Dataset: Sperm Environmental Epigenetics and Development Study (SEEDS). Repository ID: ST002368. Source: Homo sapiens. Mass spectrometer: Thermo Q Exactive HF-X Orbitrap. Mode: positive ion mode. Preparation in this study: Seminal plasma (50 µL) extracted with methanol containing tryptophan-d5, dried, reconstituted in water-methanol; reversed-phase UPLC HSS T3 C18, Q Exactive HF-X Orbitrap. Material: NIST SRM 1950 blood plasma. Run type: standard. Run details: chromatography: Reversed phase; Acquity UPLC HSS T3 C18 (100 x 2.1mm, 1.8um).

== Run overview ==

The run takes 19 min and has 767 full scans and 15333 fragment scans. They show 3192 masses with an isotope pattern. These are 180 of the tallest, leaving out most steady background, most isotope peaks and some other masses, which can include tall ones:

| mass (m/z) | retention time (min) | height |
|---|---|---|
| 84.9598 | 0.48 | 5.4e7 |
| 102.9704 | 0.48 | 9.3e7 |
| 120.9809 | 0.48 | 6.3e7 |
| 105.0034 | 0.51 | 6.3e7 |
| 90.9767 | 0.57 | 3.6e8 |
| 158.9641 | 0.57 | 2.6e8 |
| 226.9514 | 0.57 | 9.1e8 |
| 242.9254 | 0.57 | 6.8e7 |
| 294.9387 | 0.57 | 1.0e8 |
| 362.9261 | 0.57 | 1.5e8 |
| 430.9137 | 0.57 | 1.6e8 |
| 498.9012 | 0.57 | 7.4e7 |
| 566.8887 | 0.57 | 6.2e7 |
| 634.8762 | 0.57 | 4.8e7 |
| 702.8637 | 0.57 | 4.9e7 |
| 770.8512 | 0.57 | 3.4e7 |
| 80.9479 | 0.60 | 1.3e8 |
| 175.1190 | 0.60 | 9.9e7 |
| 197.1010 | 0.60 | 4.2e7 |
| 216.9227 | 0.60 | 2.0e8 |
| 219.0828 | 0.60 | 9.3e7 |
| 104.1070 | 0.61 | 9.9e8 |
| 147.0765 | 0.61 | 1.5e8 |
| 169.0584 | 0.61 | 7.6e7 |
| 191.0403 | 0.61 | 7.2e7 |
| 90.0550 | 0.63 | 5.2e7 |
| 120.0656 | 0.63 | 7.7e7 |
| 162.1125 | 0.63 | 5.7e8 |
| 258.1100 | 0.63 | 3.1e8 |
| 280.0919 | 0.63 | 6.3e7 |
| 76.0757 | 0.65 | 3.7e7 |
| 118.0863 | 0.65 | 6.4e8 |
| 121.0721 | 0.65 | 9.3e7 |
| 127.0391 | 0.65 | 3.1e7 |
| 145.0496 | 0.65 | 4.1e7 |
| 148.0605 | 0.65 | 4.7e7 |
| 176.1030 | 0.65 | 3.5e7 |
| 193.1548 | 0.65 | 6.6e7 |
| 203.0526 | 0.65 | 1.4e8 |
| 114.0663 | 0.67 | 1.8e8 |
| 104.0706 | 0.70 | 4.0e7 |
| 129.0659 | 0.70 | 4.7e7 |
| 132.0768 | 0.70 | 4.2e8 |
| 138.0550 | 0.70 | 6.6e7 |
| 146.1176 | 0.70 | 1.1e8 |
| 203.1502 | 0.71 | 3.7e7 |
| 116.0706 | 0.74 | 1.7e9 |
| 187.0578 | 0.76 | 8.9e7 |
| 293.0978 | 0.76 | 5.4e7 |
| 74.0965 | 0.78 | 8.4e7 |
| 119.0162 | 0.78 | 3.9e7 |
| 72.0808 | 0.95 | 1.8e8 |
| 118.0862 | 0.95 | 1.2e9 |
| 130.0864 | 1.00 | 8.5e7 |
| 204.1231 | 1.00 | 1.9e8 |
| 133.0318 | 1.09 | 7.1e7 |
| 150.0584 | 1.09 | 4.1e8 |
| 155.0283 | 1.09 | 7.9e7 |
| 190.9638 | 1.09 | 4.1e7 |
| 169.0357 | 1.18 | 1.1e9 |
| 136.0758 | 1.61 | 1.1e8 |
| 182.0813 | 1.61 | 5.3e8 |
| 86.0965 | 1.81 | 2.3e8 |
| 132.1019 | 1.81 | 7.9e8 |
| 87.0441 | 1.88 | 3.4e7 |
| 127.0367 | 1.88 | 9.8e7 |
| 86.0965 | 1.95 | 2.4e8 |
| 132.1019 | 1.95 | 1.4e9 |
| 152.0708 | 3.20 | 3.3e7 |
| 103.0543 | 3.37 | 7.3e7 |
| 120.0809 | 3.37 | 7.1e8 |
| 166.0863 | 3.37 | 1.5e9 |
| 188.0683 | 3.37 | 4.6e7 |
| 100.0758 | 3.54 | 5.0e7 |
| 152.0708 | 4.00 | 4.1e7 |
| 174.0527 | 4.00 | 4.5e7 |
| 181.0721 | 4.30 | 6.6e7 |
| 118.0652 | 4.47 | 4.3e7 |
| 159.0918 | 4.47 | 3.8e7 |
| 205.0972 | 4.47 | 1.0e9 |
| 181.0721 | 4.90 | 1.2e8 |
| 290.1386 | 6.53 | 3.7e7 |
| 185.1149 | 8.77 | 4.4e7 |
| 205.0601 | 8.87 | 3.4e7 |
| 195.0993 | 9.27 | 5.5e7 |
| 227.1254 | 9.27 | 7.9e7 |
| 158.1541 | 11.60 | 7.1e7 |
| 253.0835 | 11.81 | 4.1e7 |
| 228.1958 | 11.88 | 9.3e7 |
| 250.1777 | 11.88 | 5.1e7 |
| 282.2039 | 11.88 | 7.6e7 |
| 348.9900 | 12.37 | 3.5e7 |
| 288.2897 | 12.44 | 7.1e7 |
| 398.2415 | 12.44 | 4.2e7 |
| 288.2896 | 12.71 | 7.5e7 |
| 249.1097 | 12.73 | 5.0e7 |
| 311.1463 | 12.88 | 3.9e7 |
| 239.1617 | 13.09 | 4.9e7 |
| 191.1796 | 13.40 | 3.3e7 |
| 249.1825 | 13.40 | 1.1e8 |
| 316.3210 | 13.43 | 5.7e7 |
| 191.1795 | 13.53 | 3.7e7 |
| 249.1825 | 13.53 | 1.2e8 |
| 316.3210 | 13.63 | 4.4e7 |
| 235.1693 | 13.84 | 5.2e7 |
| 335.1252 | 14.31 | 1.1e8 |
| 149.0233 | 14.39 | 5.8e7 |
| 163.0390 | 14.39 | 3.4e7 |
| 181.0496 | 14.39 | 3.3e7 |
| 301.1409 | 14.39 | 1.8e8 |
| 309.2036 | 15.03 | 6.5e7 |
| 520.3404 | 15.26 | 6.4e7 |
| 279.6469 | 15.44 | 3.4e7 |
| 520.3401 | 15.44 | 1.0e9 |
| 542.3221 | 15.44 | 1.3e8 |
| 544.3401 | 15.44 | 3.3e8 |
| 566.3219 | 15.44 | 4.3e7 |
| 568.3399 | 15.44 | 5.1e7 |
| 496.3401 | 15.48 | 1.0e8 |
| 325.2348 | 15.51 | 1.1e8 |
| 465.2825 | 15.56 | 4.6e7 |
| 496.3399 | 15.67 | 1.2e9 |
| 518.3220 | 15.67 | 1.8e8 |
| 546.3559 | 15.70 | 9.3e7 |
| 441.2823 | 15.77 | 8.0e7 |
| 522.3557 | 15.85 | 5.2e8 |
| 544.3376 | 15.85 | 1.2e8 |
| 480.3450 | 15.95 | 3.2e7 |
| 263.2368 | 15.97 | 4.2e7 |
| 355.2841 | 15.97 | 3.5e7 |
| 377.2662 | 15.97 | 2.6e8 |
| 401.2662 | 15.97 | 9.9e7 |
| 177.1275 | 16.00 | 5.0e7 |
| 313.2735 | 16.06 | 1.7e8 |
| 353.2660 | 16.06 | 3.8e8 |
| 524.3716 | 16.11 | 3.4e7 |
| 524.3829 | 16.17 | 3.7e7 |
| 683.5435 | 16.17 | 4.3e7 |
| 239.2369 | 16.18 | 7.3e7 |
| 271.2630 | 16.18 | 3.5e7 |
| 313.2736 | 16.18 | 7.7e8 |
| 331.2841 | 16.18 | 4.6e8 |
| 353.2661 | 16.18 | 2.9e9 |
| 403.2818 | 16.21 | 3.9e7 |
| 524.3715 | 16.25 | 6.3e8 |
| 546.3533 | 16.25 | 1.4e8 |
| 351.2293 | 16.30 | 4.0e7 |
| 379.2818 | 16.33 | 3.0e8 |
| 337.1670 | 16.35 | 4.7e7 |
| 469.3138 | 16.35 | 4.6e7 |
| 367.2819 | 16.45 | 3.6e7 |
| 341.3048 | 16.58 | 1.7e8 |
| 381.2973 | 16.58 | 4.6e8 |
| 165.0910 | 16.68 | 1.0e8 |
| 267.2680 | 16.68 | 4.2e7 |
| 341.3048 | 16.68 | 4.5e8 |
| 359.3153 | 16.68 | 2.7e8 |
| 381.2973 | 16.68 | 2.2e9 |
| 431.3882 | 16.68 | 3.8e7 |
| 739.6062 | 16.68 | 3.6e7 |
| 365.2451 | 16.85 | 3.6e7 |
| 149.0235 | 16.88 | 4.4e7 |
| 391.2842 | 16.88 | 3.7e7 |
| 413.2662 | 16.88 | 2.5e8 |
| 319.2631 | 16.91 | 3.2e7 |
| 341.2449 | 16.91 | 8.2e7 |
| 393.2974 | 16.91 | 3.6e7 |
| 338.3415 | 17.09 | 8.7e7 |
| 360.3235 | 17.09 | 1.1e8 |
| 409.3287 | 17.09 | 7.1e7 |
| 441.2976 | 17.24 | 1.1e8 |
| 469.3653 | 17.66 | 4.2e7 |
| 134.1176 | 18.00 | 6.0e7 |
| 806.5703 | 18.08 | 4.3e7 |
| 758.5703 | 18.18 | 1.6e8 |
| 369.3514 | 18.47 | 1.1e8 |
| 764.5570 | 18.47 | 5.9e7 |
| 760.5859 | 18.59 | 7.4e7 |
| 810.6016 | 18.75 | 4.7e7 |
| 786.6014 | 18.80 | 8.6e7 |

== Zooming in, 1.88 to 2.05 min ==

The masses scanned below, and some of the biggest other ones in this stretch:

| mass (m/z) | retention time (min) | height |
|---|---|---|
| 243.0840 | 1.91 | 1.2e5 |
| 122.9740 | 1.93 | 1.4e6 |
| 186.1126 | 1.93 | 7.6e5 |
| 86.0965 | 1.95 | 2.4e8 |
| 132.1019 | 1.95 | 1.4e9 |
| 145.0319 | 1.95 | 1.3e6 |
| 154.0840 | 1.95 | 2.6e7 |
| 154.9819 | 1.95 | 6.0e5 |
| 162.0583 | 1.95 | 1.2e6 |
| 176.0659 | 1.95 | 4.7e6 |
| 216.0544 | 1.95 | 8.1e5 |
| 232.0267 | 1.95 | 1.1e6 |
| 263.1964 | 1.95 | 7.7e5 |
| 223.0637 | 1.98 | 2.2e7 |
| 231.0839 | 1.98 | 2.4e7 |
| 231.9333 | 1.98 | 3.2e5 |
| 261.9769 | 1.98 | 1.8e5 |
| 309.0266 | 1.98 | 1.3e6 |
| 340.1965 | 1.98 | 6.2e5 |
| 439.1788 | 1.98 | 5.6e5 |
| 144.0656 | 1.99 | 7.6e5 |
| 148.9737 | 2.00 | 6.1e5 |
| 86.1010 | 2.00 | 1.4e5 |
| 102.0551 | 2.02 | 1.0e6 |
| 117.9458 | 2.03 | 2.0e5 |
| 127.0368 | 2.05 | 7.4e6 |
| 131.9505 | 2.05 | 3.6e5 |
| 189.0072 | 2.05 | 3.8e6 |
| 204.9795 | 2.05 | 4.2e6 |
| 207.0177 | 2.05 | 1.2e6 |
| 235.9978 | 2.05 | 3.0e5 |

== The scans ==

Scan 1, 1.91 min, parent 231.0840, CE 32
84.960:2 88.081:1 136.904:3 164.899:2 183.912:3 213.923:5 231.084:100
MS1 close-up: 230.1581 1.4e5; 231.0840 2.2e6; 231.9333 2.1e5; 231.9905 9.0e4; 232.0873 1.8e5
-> Reads as inorganic or metal-containing ion. A better scan would help confirm this.

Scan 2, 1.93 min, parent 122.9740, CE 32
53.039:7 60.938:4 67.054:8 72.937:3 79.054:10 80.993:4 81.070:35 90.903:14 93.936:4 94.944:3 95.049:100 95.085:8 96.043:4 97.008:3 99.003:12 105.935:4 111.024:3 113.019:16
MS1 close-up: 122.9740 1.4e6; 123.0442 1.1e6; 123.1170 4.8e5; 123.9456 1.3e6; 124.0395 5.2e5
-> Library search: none. No formula scored well. The spectrum may be mixed.

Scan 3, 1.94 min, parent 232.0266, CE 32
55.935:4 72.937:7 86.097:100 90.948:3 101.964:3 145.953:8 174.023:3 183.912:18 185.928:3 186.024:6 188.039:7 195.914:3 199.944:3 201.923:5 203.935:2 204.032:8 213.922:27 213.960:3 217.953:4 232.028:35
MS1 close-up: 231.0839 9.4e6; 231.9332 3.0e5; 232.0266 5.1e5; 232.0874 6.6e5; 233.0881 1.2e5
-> Reads as inorganic or metal-containing ion. The spectrum may be mixed.

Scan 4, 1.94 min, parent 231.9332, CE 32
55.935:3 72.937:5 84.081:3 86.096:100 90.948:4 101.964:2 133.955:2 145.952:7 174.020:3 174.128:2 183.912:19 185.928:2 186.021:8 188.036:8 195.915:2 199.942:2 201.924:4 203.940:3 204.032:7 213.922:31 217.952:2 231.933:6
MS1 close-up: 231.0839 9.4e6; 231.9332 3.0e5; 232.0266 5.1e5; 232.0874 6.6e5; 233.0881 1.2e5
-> Likely iron adduct ion: FeC5H5N2O3Cl+. The spectrum may be mixed.

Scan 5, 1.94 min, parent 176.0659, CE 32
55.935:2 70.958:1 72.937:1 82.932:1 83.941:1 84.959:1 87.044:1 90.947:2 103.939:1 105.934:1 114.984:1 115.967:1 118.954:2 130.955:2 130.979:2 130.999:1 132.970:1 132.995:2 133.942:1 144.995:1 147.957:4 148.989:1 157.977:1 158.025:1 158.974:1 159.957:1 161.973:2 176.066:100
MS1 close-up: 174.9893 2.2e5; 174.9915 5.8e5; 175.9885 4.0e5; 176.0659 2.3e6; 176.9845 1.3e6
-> Reads as inorganic or metal-containing ion.

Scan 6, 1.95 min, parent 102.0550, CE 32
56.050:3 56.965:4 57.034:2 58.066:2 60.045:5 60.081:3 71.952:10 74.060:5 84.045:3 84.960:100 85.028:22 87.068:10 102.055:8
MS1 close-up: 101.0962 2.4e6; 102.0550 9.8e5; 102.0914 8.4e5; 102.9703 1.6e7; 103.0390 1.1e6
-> Composition C4H8NO2+; not identified further. Some main peaks are unassigned, so the spectrum may be mixed. The spectrum may be mixed.

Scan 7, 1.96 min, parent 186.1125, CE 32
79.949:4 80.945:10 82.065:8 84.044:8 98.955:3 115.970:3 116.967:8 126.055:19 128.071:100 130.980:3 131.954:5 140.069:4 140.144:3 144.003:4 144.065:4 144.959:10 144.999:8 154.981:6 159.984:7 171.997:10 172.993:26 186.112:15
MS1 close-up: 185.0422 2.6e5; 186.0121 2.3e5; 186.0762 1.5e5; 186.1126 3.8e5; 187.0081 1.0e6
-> Likely formula C9H15NO3 ([M+H]+, ion C9H16NO3+).
Peak assignments: 82.065 C5H8N+; 84.044 C4H6NO+; 126.055 C6H8NO2+; 128.071 C6H10NO2+; 144.065 C6H10NO3+; 186.112 precursor

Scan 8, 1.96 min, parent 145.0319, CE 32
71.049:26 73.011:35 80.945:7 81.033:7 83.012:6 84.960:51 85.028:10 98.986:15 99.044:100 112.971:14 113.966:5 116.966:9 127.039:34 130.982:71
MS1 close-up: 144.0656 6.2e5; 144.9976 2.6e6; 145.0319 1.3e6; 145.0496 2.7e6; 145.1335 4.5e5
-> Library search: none. No formula scored well. By mass alone: 99.044 C5H7O2+, 85.028 C4H5O2+, 81.033 C5H5O+, 71.049 C4H7O+. The spectrum may be mixed.

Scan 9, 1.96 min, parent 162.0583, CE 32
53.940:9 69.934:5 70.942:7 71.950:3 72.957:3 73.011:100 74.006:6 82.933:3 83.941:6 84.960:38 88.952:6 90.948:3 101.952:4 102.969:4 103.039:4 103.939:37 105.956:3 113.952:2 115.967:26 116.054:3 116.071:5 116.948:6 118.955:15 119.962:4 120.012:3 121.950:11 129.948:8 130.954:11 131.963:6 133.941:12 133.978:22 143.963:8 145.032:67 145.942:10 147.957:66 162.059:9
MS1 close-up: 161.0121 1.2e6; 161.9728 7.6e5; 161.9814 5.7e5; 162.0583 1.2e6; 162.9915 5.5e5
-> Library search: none. No formula scored well. Neutral losses: NH3 to 145.032. By mass alone: 116.071 C5H10NO2+. The spectrum may be mixed.

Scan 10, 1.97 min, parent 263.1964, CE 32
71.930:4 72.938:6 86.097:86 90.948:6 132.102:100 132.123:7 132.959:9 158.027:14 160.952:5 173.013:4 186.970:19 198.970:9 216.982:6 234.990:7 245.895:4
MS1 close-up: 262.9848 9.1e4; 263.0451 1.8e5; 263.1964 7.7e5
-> Tentative composition C12H27N2O4+. Class: Carboxylic acids and derivatives. A better scan would help confirm this.
Peak assignments: 86.097 C5H12N+; 132.102 C6H14NO2+

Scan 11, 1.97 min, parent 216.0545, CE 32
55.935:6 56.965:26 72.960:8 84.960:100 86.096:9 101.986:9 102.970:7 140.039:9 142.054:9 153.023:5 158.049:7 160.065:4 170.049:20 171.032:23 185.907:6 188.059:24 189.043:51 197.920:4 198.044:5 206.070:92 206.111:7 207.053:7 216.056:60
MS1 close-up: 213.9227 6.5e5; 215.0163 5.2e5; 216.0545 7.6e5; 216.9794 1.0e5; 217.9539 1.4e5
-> Likely calcium adduct ion: CaC7H14NO4+.

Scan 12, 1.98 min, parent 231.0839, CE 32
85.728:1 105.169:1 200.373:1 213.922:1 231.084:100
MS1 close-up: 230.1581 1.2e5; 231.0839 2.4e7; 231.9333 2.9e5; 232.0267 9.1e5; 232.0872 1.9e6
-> Reads as inorganic or metal-containing ion. A better scan would help confirm this.

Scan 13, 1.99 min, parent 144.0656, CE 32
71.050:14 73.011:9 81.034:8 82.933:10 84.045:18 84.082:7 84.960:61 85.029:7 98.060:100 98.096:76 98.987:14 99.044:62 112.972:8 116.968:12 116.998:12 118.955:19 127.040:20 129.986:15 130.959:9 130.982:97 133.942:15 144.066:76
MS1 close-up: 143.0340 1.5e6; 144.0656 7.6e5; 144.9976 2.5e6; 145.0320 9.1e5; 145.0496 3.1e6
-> Composition C6H10NO3+; not identified further. A better scan would help confirm this.

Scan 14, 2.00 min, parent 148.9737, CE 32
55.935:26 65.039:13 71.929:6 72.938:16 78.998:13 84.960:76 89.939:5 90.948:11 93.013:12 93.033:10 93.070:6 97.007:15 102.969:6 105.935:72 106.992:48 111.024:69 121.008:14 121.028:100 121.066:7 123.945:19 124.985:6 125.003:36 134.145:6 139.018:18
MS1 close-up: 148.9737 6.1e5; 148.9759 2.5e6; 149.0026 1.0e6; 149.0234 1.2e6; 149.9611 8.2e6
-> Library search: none. No formula scored well. The spectrum may be mixed.

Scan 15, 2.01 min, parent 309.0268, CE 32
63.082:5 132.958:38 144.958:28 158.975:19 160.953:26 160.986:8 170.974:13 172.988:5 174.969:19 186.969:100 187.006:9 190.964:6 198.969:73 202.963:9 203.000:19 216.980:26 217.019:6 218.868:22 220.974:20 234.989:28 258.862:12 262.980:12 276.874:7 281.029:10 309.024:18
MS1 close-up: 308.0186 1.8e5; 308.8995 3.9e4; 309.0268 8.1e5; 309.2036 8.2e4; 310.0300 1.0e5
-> Reads as inorganic or metal-containing ion.

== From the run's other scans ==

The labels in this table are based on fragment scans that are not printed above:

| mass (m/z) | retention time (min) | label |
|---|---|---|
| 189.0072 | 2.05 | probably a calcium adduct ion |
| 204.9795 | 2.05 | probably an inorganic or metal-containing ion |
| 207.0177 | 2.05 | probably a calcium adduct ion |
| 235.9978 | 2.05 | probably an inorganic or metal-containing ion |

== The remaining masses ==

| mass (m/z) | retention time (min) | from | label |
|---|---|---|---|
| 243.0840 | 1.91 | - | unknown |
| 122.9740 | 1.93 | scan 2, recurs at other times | unknown (perhaps background, or a peak's tail) |
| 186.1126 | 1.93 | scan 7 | probably C9H15NO3 [M+H]+ |
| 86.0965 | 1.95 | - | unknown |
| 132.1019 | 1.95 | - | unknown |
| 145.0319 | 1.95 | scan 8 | unknown |
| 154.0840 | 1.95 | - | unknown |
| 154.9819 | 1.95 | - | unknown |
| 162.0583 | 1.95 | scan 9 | unknown |
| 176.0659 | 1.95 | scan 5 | probably an inorganic or metal-containing ion |
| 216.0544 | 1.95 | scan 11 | probably a calcium adduct ion |
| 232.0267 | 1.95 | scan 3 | probably an inorganic or metal-containing ion |
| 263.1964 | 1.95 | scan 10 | tentatively C12H27N2O4+ |
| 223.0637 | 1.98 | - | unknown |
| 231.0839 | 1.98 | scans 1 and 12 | probably an inorganic or metal-containing ion |
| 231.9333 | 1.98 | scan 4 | probably an iron adduct ion |
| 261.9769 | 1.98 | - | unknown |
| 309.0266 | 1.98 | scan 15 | probably an inorganic or metal-containing ion |
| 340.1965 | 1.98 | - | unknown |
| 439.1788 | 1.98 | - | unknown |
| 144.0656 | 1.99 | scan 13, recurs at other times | probably C6H10NO3+ (perhaps background, or a peak's tail) |
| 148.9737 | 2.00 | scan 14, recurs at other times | unknown (perhaps background, or a peak's tail) |
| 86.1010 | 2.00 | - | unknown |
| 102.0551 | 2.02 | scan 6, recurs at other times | probably C4H8NO2+ (the spectrum may be mixed) (perhaps background, or a peak's tail) |
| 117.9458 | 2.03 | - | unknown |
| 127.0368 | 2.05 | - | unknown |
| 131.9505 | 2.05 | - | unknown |